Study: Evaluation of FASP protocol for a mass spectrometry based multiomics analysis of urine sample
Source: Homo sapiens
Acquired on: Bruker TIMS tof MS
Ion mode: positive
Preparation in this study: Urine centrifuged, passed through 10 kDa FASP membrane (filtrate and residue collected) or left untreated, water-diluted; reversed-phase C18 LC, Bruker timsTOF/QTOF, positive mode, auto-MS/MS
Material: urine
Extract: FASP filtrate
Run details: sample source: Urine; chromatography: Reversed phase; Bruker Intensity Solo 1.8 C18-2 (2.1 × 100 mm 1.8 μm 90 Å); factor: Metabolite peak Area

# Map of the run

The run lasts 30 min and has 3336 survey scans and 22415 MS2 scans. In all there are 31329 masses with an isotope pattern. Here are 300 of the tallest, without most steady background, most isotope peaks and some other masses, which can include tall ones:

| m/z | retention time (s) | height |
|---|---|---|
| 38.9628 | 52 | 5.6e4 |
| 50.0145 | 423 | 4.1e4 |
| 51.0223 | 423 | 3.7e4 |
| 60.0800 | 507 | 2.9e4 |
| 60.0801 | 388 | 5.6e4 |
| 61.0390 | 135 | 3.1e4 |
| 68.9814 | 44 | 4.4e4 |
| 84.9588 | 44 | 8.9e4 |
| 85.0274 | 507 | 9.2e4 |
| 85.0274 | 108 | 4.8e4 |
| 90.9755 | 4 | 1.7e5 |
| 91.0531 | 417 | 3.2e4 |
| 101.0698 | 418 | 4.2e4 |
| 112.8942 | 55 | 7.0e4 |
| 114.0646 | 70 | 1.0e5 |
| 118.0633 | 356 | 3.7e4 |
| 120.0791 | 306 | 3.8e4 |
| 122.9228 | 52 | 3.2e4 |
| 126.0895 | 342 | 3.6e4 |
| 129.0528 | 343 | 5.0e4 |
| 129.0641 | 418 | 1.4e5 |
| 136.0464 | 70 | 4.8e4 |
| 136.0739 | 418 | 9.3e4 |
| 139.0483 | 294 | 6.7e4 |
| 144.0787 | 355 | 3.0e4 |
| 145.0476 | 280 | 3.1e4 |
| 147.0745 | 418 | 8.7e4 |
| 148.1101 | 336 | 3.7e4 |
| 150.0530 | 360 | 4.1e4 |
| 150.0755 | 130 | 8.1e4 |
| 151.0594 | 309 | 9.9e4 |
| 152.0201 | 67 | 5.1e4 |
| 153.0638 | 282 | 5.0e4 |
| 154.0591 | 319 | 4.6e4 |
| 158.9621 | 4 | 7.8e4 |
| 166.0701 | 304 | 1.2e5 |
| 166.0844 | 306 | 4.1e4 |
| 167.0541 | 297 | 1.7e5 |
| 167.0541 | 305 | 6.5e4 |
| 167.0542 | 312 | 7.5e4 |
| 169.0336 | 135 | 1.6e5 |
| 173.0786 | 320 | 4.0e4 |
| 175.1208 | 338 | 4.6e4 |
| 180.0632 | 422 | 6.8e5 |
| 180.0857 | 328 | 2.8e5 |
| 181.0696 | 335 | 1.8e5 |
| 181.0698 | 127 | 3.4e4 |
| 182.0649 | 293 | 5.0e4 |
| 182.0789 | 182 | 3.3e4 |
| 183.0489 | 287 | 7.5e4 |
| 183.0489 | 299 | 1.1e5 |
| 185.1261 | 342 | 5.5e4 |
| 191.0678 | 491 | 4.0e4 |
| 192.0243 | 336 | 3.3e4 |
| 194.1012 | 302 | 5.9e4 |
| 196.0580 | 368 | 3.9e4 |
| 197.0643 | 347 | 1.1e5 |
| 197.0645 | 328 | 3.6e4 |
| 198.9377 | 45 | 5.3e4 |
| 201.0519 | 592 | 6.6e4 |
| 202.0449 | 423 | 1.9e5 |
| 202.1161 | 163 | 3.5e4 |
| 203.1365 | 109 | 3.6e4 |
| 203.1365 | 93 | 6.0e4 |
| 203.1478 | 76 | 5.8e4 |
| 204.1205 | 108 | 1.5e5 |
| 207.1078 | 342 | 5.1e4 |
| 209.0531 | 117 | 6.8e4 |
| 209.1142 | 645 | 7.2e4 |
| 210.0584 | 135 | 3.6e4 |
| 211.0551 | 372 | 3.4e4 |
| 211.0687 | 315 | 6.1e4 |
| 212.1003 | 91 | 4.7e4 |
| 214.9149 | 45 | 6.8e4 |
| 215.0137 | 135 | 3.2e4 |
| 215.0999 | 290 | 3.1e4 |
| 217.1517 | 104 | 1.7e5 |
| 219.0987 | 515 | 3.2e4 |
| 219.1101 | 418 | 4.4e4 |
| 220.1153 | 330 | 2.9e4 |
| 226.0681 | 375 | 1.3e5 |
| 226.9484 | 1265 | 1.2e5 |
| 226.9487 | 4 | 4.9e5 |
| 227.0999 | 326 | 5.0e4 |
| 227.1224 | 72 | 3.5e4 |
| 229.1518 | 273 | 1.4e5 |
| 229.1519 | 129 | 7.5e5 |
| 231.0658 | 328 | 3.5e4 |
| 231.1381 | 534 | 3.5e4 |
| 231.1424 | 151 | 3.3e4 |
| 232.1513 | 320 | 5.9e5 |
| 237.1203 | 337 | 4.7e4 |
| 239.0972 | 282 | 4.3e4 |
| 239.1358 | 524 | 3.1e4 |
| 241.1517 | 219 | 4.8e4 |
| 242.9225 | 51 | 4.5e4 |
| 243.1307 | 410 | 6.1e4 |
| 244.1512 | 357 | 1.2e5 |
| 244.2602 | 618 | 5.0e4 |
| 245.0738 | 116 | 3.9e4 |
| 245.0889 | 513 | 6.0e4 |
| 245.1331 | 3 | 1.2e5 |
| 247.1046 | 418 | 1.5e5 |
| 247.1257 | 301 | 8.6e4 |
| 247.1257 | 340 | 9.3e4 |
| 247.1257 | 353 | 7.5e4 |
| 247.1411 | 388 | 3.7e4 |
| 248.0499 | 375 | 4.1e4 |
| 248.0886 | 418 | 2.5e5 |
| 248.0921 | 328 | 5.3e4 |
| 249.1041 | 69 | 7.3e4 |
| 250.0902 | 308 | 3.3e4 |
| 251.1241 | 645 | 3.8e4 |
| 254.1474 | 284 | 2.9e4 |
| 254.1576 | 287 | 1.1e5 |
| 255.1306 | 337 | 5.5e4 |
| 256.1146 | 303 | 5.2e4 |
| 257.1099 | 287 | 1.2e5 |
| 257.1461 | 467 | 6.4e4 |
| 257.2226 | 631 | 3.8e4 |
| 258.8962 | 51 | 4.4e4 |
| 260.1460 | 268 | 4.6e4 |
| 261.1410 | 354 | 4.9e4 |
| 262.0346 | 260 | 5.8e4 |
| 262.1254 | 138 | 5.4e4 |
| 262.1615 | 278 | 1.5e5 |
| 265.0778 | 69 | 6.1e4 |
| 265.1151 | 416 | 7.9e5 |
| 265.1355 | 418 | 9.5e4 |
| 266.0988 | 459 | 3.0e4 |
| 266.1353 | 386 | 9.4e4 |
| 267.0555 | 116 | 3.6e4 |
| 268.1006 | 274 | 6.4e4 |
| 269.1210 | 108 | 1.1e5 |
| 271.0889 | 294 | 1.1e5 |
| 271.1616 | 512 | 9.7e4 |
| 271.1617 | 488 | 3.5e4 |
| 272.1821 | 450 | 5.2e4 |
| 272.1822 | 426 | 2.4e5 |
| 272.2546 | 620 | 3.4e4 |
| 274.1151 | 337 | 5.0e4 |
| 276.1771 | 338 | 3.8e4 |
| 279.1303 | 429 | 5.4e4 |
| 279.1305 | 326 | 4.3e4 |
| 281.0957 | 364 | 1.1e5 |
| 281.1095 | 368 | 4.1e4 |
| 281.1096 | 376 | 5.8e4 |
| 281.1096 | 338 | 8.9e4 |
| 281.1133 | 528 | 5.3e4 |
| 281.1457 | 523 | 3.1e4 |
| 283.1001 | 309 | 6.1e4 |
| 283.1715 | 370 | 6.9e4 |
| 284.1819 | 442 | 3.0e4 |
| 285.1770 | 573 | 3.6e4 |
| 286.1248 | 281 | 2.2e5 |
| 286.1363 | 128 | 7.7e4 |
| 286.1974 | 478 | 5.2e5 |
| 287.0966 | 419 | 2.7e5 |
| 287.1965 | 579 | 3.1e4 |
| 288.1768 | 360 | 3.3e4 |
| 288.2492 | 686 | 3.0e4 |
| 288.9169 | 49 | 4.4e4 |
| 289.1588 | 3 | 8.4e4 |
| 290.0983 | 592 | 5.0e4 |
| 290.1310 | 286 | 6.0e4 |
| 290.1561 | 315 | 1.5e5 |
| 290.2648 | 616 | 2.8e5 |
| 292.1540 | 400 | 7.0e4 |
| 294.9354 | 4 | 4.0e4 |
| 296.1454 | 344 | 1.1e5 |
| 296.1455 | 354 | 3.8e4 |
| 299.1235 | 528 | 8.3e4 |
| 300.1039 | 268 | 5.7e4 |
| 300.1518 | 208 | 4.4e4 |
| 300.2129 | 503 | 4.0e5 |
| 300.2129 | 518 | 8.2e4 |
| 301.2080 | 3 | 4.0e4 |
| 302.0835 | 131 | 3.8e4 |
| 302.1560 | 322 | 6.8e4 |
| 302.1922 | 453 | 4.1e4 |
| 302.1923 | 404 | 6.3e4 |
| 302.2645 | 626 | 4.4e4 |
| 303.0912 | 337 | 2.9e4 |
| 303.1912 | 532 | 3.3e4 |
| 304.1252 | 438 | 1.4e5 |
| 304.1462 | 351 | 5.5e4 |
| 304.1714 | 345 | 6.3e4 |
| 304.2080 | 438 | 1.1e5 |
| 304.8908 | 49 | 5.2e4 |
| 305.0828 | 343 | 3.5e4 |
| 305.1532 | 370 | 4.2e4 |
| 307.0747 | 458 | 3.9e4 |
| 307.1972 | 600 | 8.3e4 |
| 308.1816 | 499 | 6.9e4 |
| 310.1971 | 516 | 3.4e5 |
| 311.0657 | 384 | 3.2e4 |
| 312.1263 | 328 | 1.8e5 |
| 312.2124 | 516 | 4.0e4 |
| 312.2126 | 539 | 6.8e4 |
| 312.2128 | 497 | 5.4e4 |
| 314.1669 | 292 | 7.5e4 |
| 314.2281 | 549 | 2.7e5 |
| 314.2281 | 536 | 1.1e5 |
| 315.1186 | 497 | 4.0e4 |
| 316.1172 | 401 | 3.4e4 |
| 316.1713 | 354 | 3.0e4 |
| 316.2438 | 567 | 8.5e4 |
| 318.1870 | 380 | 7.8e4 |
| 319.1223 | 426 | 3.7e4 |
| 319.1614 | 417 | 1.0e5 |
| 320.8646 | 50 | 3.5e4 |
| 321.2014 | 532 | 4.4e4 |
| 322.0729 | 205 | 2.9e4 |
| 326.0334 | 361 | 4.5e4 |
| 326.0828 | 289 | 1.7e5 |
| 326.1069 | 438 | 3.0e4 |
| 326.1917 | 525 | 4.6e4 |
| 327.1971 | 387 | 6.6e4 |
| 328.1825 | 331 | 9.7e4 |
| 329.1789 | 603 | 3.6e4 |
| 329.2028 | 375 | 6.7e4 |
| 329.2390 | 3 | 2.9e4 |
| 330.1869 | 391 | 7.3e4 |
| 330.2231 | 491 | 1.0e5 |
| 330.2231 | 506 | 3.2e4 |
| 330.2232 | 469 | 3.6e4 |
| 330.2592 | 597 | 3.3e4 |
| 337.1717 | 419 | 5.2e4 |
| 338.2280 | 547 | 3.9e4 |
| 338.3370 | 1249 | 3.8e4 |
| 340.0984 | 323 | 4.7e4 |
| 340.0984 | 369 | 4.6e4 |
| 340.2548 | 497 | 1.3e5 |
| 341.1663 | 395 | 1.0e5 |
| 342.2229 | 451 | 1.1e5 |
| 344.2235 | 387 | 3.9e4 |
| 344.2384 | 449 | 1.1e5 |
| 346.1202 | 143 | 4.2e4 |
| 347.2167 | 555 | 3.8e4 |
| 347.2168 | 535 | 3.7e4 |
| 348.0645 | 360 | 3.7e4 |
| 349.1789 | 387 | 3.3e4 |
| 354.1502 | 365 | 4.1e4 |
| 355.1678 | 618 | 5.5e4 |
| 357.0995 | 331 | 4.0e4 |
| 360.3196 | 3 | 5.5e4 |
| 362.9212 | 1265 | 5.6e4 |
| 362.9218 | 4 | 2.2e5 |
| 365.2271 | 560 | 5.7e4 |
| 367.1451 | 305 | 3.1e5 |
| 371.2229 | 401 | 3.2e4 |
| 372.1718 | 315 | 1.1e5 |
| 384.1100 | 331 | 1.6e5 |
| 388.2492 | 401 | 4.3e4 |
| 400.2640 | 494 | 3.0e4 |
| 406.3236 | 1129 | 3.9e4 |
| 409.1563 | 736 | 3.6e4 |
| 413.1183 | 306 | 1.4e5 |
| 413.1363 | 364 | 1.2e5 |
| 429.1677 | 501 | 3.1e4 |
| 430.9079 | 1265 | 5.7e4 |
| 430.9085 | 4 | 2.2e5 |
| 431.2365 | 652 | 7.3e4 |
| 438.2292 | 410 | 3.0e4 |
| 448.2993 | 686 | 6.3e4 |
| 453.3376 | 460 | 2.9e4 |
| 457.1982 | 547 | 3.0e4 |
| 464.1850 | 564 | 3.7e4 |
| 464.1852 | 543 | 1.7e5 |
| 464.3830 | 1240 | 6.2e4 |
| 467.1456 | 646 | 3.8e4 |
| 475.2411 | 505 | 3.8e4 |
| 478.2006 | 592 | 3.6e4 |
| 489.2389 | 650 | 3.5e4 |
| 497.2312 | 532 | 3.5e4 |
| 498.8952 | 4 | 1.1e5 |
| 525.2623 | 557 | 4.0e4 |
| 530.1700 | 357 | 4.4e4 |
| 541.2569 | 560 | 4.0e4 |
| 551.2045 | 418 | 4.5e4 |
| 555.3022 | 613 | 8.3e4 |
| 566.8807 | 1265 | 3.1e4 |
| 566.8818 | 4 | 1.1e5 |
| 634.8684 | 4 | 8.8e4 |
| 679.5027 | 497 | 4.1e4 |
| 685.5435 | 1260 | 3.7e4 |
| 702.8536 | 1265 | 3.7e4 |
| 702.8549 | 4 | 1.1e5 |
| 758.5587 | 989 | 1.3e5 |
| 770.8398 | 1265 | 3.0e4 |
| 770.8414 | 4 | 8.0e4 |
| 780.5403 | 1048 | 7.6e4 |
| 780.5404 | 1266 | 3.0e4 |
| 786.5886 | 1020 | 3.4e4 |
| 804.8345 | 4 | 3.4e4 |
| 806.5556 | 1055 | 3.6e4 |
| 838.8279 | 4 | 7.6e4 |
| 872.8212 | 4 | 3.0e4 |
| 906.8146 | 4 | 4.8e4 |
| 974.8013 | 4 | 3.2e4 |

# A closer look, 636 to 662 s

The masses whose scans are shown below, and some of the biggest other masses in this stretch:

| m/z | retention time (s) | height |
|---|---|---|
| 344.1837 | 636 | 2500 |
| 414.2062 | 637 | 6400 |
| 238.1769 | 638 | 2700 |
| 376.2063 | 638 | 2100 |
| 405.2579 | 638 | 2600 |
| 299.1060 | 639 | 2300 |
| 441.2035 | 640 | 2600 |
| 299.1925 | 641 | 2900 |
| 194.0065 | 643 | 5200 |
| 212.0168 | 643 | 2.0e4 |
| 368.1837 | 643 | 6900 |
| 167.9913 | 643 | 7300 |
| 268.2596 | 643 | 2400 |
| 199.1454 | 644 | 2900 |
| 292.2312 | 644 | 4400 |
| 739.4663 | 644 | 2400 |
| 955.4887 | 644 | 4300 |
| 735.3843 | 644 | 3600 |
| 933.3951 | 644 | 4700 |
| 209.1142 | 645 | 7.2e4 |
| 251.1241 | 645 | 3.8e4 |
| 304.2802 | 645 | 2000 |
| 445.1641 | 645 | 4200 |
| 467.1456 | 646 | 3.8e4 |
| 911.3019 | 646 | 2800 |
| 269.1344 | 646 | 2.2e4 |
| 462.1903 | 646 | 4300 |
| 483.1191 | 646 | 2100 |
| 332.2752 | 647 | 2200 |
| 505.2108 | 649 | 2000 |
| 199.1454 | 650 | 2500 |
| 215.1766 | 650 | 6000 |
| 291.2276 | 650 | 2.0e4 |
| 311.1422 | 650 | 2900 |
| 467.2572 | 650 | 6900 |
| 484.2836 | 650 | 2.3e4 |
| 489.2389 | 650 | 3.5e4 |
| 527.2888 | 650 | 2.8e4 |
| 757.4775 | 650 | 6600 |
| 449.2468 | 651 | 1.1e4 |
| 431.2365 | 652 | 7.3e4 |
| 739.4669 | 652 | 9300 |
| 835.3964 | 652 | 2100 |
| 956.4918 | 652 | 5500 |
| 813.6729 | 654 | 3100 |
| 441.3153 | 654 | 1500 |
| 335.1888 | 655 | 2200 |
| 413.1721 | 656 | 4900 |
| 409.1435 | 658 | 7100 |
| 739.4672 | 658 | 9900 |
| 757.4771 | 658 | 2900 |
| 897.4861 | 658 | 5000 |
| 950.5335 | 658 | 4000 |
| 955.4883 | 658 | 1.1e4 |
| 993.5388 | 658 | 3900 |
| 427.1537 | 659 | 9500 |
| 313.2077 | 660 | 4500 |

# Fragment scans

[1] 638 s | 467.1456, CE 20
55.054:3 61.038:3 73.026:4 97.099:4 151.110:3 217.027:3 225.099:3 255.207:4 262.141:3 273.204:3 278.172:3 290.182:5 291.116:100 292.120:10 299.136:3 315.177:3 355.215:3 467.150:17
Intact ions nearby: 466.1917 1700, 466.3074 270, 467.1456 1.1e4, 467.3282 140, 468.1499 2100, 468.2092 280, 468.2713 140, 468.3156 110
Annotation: Ion formula probably C20H28NaO11+. Estimated probability 0.63.
Annotated peaks:
467.150: precursor
291.116: C14H20NaO5+

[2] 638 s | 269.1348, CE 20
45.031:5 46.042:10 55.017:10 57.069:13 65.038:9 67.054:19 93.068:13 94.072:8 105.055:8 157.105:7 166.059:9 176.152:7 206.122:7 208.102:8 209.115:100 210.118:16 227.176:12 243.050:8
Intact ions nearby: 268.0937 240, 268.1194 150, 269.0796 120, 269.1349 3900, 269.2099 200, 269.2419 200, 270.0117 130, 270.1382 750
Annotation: Ion formula probably C14H21O5+. Another ion of the same compound would help confirm this. Estimated probability 0.58.
Annotated peaks:
209.115: C12H17O3+ (loss of C2H4O2)
105.055: C4H9O3+
93.068: C7H9+
67.054: C5H7+
65.038: C5H5+
57.069: C4H9+
55.017: C3H3O+
45.031: C2H5O+

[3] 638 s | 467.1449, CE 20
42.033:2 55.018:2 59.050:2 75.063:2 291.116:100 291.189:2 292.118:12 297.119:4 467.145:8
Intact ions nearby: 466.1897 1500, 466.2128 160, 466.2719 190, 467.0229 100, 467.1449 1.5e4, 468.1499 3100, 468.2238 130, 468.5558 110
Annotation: Ion formula probably C20H28NaO11+. Estimated probability 0.63.
Annotated peaks:
467.145: precursor
297.119: C11H21O9+
291.116: C14H20NaO5+

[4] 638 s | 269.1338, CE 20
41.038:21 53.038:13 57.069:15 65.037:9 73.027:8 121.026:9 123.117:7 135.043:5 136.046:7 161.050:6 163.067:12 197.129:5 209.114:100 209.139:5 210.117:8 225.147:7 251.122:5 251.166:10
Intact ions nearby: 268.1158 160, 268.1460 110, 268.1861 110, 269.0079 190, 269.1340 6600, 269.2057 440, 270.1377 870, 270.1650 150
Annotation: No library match. No formula scored well. Mass differences fit C2H4O2 to 209.114. Fragments with one fitting formula: 73.027 C3H5O2+, 57.069 C4H9+, 41.038 C3H5+.

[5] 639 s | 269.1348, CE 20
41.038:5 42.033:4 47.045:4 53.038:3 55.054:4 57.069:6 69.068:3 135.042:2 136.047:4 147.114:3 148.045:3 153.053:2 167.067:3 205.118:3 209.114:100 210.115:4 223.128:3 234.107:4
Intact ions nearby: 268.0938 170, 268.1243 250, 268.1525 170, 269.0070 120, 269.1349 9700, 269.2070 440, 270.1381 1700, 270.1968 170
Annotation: Ion formula probably C14H21O5+. Estimated probability 0.61.
Possible structures for C14H20O5 [M+H]+ (probability):
CCCCCc1oc(CCC(=O)O)c(C(=O)O)c1C (48%)
none of these (52%)
Annotated peaks:
209.114: C12H17O3+ (loss of C2H4O2)
57.069: C4H9+
41.038: C3H5+

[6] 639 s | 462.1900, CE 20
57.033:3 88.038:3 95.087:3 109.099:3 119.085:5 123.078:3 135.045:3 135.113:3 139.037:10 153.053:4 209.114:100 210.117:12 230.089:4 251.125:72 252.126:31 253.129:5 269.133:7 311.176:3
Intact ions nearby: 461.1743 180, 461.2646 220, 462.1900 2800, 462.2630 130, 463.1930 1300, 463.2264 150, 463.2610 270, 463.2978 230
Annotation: Elutes with scan 1, and together they fit one molecule, C20H28O11, as [M+Na]+ there and [M+NH4]+ here. So this ion is probably C20H32NO11+.
Annotated peaks:
251.125: C14H19O4+
209.114: C12H17O3+
153.053: C8H9O3+
139.037: C7H7O3+
119.085: C9H11+

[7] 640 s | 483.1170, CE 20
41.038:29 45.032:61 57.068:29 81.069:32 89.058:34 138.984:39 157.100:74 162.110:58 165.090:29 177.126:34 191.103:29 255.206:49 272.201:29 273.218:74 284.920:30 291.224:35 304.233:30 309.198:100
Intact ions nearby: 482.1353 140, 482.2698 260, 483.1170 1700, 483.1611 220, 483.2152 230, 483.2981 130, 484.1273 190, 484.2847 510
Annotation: Elutes with scan 6, and together they fit one molecule, C20H28O11, as [M+NH4]+ there and [M+K]+ here. The ion is then C20H28KO11+.

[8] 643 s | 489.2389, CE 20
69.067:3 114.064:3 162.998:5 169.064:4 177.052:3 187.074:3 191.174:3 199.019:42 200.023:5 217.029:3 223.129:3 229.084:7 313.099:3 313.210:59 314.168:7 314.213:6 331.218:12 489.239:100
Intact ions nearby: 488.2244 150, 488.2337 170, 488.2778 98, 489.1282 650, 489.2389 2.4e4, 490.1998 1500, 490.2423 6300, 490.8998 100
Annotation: [M+Na]+ of C25H38O8; probably Androsterone glucuronide, CC12CCC3C(CCC4CC(OC5OC(C(=O)O)C(O)C(O)C5O)CCC43C)C1CCC2=O or a near isomer. Estimated probability 0.84.
Annotated peaks:
489.239: precursor
313.210: C19H30NaO2+
169.064: C12H9O+
162.998: C6H4NaO4+

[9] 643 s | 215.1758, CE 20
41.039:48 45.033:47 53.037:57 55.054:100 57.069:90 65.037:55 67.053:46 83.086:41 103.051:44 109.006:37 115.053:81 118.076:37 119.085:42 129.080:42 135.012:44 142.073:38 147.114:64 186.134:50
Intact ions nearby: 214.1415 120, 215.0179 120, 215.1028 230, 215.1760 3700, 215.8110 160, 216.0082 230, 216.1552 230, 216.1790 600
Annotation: Ion formula probably C16H23+. Possibly formed in the source. Estimated probability 0.79.
Annotated peaks:
147.114: C11H15+ (loss of C5H8)
119.085: C9H11+ (loss of C7H12)
115.053: C9H7+
83.086: C6H11+
67.053: C5H7+
65.037: C5H5+
57.069: C4H9+
55.054: C4H7+
53.037: C4H5+
41.039: C3H5+

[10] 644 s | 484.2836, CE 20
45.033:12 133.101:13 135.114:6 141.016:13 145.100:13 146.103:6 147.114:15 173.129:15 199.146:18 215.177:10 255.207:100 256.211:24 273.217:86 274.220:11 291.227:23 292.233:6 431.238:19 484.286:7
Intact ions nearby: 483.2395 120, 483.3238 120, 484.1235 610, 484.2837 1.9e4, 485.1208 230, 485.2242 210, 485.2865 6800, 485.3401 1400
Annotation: Comes out with scan 8, and the two masses fit one molecule, C25H38O8, as [M+Na]+ there and [M+NH4]+ here. [M+NH4]+ of C25H38O8; probably Androsterone glucuronide, CC12CCC3C(CCC4CC(OC5OC(C(=O)O)C(O)C(O)C5O)CCC43C)C1CCC2=O or a near isomer. Estimated probability 0.74. Likely class: Steroids and steroid derivatives.
Annotated peaks:
484.286: precursor
431.238: C25H35O6+ (loss of 2 H2O + NH3)
273.217: C19H29O+
255.207: C19H27+
215.177: C16H23+
199.146: C15H19+
145.100: C11H13+
141.016: C6H5O4+
135.114: C10H15+
133.101: C10H13+
45.033: C2H5O+

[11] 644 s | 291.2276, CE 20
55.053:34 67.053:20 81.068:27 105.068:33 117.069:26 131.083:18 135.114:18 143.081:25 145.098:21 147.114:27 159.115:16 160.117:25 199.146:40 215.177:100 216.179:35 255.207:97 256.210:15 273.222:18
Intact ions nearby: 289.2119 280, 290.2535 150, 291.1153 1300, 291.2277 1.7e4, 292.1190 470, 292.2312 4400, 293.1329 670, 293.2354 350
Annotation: Ion formula probably C19H31O2+. Estimated probability 0.87.
Possible structures for C19H30O2 [M+H]+ (probability):
androst-5-en-3beta,17beta-diol, CC12CCC(O)CC1=CCC1C2CCC2(C)C(O)CCC12 (10%)
3-Hydroxyandrostan-16-one, CC12CCC3C(CCC4CC(O)CCC43C)C1CC(=O)C2 (8%)
CC12CCC(=O)C1CCC1C2CCC2(C)C(O)CCC12C (6%)
Androsterone, CC12CCC3C(CCC4CC(O)CCC43C)C1CCC2=O (4%)
Dihydrotestosterone, CC12CCC3C(CCC4CC(=O)CCC43C)C1CCC2O (4%)
none of these (68%)
Annotated peaks:
273.222: C19H29O+ (loss of H2O)
255.207: C19H27+ (loss of 2 H2O)
215.177: C16H23+ (loss of C3H8O2)
159.115: C12H15+
131.083: C10H11+
117.069: C9H9+
105.068: C8H9+
81.068: C6H9+
67.053: C5H7+
55.053: C4H7+

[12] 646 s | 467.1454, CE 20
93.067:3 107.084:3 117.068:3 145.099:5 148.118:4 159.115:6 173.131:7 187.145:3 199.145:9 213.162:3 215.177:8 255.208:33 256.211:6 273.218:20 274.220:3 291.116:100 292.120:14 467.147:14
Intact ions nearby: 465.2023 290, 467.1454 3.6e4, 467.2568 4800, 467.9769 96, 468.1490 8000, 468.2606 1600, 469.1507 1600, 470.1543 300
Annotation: Comes out with scan 6, and the two masses fit one molecule, C20H28O11, as [M+NH4]+ there and [M+Na]+ here. So this ion is probably C20H28NaO11+.
Possible structures for C20H28O11 [M+Na]+ (probability):
CC12CCC(C(=O)OC3OC(C(=O)O)C(O)C(O)C3O)C(CCC(=O)O)C1CCC2=O (16%)
none of these (84%)
Annotated peaks:
467.147: precursor
291.116: C14H20NaO5+

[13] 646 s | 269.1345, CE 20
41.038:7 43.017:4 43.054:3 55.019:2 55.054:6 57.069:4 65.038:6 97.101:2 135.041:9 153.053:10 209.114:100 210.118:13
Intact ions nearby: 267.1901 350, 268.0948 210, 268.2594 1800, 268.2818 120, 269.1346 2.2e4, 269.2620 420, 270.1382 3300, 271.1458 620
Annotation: Ion formula probably C14H21O5+. Estimated probability 0.61.
Possible structures for C14H20O5 [M+H]+ (probability):
CCCCCc1oc(CCC(=O)O)c(C(=O)O)c1C (48%)
none of these (52%)
Annotated peaks:
209.114: C12H17O3+ (loss of C2H4O2)
153.053: C8H9O3+
65.038: C5H5+
55.054: C4H7+
43.017: C2H3O+
41.038: C3H5+

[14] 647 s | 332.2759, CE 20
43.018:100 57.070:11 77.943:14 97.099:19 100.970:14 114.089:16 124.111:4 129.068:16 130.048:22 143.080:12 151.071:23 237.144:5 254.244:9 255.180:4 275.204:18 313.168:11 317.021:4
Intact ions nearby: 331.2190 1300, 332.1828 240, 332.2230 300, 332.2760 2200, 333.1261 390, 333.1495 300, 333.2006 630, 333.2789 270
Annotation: Ion formula probably C18H38NO4+. This scan alone may not settle the call. Estimated probability 0.80.
Annotated peaks:
254.244: C16H32NO+ (loss of C2H6O3)
130.048: C5H8NO3+
129.068: C10H9+
97.099: C7H13+
57.070: C4H9+
43.018: C2H3O+

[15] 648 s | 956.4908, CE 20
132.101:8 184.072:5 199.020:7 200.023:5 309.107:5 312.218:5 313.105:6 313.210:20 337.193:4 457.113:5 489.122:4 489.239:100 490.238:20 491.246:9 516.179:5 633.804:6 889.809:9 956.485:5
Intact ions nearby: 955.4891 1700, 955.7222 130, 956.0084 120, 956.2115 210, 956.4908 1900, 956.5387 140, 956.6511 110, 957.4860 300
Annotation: Ion formula C50H76NaO16+; adduct and structure open. What was isolated is the M+1 isotope of that ion. Estimated probability 0.92.

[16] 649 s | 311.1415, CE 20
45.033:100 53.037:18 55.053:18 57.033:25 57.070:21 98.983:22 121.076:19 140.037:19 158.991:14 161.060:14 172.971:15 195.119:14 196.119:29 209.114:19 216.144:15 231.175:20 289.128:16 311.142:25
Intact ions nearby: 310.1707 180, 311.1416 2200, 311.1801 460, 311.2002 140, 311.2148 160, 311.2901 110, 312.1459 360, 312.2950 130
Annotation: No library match. No formula scored well. Mass differences fit HPO3 to 231.175. Fragments with one fitting formula: 57.070 C4H9+, 57.033 C3H5O+, 55.053 C4H7+, 45.033 C2H5O+.

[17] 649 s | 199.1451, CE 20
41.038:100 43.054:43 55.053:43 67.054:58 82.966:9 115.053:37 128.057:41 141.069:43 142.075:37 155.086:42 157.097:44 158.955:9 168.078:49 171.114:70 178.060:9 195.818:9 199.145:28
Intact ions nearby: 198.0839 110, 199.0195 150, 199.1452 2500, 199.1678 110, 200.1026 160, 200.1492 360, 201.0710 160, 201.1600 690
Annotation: Ion formula C15H19+; adduct and structure open. This scan alone may not settle the call. Estimated probability 0.96.
Annotated peaks:
199.145: precursor
171.114: C13H15+ (loss of C2H4)
155.086: C12H11+ (loss of C3H8)
141.069: C11H9+ (loss of C4H10)
115.053: C9H7+ (loss of C6H12)
67.054: C5H7+
55.053: C4H7+
43.054: C3H7+
41.038: C3H5+

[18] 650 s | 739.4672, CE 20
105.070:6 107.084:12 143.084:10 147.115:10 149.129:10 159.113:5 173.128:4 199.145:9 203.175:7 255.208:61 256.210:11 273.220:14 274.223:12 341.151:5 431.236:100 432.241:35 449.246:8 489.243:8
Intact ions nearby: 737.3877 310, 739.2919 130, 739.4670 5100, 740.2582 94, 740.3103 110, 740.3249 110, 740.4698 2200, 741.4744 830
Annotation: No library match. Tentative formulas, best first: C39H67N2O11+ 0.67. If right, neutral C39H66N2O11, [M+H]+. Under C39H67N2O11+: fragment formulas: 489.243 C22H37N2O10+, 273.220 C19H29O+, 203.175 C10H23N2O2+, 199.145 C10H19N2O2+, 173.128 C8H17N2O2+, 159.113 C7H15N2O2+, 149.129 C6H17N2O2+, 147.115 C11H15+, 143.084 C11H11+, 107.084 C8H11+, 105.070 C8H9+.

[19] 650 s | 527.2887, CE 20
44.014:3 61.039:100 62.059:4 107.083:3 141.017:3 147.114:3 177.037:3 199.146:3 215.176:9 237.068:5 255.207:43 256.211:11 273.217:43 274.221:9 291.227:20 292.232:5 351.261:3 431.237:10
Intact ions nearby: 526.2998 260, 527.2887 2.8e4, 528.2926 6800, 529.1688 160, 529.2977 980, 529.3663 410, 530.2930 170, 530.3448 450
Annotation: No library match. Tentative formulas, best first: C26H43N2O9+ 0.11.

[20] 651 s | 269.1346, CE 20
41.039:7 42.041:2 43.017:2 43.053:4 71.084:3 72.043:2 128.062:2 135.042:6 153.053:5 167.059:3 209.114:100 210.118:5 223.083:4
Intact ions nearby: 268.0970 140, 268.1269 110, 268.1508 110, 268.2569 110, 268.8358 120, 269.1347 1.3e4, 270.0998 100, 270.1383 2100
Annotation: Ion formula probably C14H21O5+. Some main peaks are unassigned, so the spectrum may be mixed.

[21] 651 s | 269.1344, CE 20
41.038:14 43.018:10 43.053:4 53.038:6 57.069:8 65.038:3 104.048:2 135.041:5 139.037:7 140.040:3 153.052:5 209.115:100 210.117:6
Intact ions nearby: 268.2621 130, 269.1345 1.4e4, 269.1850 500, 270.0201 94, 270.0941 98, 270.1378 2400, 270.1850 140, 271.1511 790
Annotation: Ion formula probably C14H21O5+. Estimated probability 0.61.
Possible structures for C14H20O5 [M+H]+ (probability):
CCCCCc1oc(CCC(=O)O)c(C(=O)O)c1C (48%)
none of these (52%)
Annotated peaks:
209.115: C12H17O3+ (loss of C2H4O2)
139.037: C7H7O3+
57.069: C4H9+
53.038: C4H5+
43.018: C2H3O+
41.038: C3H5+

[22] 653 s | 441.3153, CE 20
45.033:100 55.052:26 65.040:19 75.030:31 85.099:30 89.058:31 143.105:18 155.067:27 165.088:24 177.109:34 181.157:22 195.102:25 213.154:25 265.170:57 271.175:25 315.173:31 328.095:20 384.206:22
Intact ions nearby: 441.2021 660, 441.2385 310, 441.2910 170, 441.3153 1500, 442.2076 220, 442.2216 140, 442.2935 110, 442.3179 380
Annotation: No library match. No formula scored well. Fragments with one fitting formula: 89.058 C4H9O2+, 85.099 C6H13+, 65.040 C5H5+, 45.033 C2H5O+. Possible markers: 89.058 (polyethylene glycol unit). The spectrum may be mixed.

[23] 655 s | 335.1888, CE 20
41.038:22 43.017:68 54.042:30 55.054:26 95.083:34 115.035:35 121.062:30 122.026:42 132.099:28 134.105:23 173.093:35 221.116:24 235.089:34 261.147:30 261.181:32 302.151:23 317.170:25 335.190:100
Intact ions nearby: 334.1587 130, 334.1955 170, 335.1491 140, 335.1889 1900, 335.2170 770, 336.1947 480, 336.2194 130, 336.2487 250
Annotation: Ion formula probably C16H28N2NaO4+. Another ion of the same compound would help confirm this. Estimated probability 0.68.
Annotated peaks:
335.190: precursor
221.116: C13H17O3+
132.099: C6H14NO2+
121.062: C6H10NaO+
115.035: C3H8NaO3+
55.054: C4H7+
43.017: C2H3O+
41.038: C3H5+

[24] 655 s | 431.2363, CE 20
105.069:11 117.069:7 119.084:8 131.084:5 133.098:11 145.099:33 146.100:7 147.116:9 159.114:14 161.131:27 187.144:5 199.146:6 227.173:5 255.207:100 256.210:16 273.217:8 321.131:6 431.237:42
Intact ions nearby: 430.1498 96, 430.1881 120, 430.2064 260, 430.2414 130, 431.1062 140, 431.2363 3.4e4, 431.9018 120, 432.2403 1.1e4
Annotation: [M+H-2H2O]+ of C25H38O8; probably Androsterone glucuronide, CC12CCC3C(CCC4CC(OC5OC(C(=O)O)C(O)C(O)C5O)CCC43C)C1CCC2=O or a near isomer. Estimated probability 0.80. Likely class: Steroids and steroid derivatives.
Annotated peaks:
431.237: precursor
321.131: C17H21O6+
273.217: C19H29O+
255.207: C19H27+
199.146: C15H19+
161.131: C12H17+
159.114: C12H15+
147.116: C11H15+
145.099: C11H13+
131.084: C10H11+
119.084: C9H11+
117.069: C9H9+
105.069: C8H9+

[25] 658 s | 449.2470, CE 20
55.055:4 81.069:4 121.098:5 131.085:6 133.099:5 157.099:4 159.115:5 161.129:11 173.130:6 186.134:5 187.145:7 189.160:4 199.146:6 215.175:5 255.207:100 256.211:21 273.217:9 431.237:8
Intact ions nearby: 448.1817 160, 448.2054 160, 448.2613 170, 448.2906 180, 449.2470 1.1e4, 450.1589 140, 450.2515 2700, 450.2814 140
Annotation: Comes out with scan 24, and together they fit one molecule, C25H38O8, as [M+H-2H2O]+ there and [M+H-H2O]+ here. That would make the ion C25H37O7+.
Annotated peaks:
431.237: C25H35O6+ (loss of H2O)
273.217: C19H29O+
255.207: C19H27+
199.146: C15H19+
187.145: C14H19+
173.130: C13H17+
159.115: C12H15+
157.099: C12H13+
133.099: C10H13+
131.085: C10H11+
81.069: C6H9+
55.055: C4H7+

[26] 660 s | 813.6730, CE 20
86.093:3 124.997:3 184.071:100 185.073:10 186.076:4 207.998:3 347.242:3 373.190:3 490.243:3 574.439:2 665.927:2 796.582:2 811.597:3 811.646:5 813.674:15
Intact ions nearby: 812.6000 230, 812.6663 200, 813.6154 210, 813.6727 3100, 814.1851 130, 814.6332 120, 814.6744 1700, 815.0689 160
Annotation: Likely the lipid SM 42:2;O2 (C47H93N2O6P, [M+H]+). This scan alone may not settle the call. Estimated probability 0.88.
Annotated peaks:
813.674: precursor
184.071: C5H15NO4P+

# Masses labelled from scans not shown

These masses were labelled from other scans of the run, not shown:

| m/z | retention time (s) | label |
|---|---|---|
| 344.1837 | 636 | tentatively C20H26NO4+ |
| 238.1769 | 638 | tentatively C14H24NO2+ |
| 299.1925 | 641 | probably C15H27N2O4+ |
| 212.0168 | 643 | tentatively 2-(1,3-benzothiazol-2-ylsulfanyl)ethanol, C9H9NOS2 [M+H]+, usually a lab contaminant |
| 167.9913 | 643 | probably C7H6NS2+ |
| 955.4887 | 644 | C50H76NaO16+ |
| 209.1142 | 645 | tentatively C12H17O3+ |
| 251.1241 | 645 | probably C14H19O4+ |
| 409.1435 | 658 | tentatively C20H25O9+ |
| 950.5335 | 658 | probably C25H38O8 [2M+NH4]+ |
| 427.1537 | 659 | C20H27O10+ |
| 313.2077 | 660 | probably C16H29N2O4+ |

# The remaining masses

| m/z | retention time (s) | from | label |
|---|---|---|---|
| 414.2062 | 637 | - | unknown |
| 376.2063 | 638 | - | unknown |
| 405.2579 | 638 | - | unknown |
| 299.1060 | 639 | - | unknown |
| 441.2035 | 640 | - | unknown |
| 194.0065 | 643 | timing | probably [M+H-H2O]+ of the molecule that gives 212.0168 (tentatively 2-(1,3-benzothiazol-2-ylsulfanyl)ethanol), usually a lab contaminant |
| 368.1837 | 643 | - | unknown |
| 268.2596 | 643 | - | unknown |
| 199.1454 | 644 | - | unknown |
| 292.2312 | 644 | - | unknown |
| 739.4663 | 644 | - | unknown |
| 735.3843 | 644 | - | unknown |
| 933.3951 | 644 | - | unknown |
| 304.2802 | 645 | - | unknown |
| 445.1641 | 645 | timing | probably [M+H]+ of the molecule that gives 467.1456 (C20H28O11) |
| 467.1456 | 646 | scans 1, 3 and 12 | probably C20H28O11 [M+Na]+ |
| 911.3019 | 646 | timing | probably [2M+Na]+ of the molecule that gives 467.1456 (C20H28O11) |
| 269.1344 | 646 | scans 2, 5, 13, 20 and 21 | tentatively C14H21O5+ |
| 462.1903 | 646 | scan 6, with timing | probably [M+NH4]+ of the molecule that gives 467.1456 (C20H28O11) |
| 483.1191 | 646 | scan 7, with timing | probably [M+K]+ of the molecule that gives 467.1456 (C20H28O11) |
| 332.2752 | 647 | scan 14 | tentatively C18H38NO4+ |
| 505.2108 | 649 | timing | probably [M+K]+ of the molecule that gives 489.2389 (likely Androsterone glucuronide or an isomer) |
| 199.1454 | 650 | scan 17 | probably C15H19+ |
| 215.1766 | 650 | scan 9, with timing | C16H23+, probably an in-source fragment of the molecule that gives 291.2276 (tentatively C19H31O2+) |
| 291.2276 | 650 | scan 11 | tentatively C19H31O2+ |
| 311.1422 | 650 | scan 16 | unknown |
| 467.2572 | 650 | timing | probably [M+H]+ of the molecule that gives 489.2389 (likely Androsterone glucuronide or an isomer) |
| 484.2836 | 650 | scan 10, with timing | probably [M+NH4]+ of the molecule that gives 489.2389 (likely Androsterone glucuronide or an isomer) |
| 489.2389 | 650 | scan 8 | likely Androsterone glucuronide or an isomer, C25H38O8 [M+Na]+ |
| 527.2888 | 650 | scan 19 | unknown |
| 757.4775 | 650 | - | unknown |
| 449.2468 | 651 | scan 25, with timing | probably [M+H-H2O]+ of the molecule that gives 431.2365 (likely Androsterone glucuronide or an isomer) |
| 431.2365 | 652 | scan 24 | likely Androsterone glucuronide or an isomer, C25H38O8 [M+H-2H2O]+ |
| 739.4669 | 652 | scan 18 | unknown |
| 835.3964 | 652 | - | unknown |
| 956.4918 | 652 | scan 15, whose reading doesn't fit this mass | unknown |
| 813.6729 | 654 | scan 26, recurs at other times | likely SM 42:2;O2, C47H93N2O6P [M+H]+ (perhaps background, or a peak's tail) |
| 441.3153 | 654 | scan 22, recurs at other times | unknown (perhaps background, or a peak's tail) |
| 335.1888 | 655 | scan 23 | tentatively C16H28N2NaO4+ |
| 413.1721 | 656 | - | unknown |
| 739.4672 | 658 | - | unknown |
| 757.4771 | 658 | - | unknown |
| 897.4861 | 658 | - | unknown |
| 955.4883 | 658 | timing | probably [2M+Na]+ of the molecule that gives 950.5335 (C25H38O8) |
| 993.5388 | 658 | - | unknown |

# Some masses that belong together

- At 643 s, 2 masses probably come from one molecule, tentatively 2-(1,3-benzothiazol-2-ylsulfanyl)ethanol (C9H9NOS2), usually a lab contaminant: 212.0168 [M+H]+ and 194.0065 [M+H-H2O]+.
- At 646 s, 5 masses probably come from one molecule, C20H28O11: 467.1456 [M+Na]+, 445.1641 [M+H]+, 462.1903 [M+NH4]+, 483.1191 [M+K]+ and 911.3019 [2M+Na]+.
- At 650 s, 4 masses probably come from one molecule, likely Androsterone glucuronide or an isomer (C25H38O8): 489.2389 [M+Na]+, 467.2572 [M+H]+, 484.2836 [M+NH4]+ and 505.2108 [M+K]+.
- At 652 s, 2 masses probably come from one molecule, likely Androsterone glucuronide or an isomer (C25H38O8): 431.2365 [M+H-2H2O]+ and 449.2468 [M+H-H2O]+.
- At 658 s, 2 masses probably come from one molecule, C25H38O8: 950.5335 [2M+NH4]+ and 955.4883 [2M+Na]+.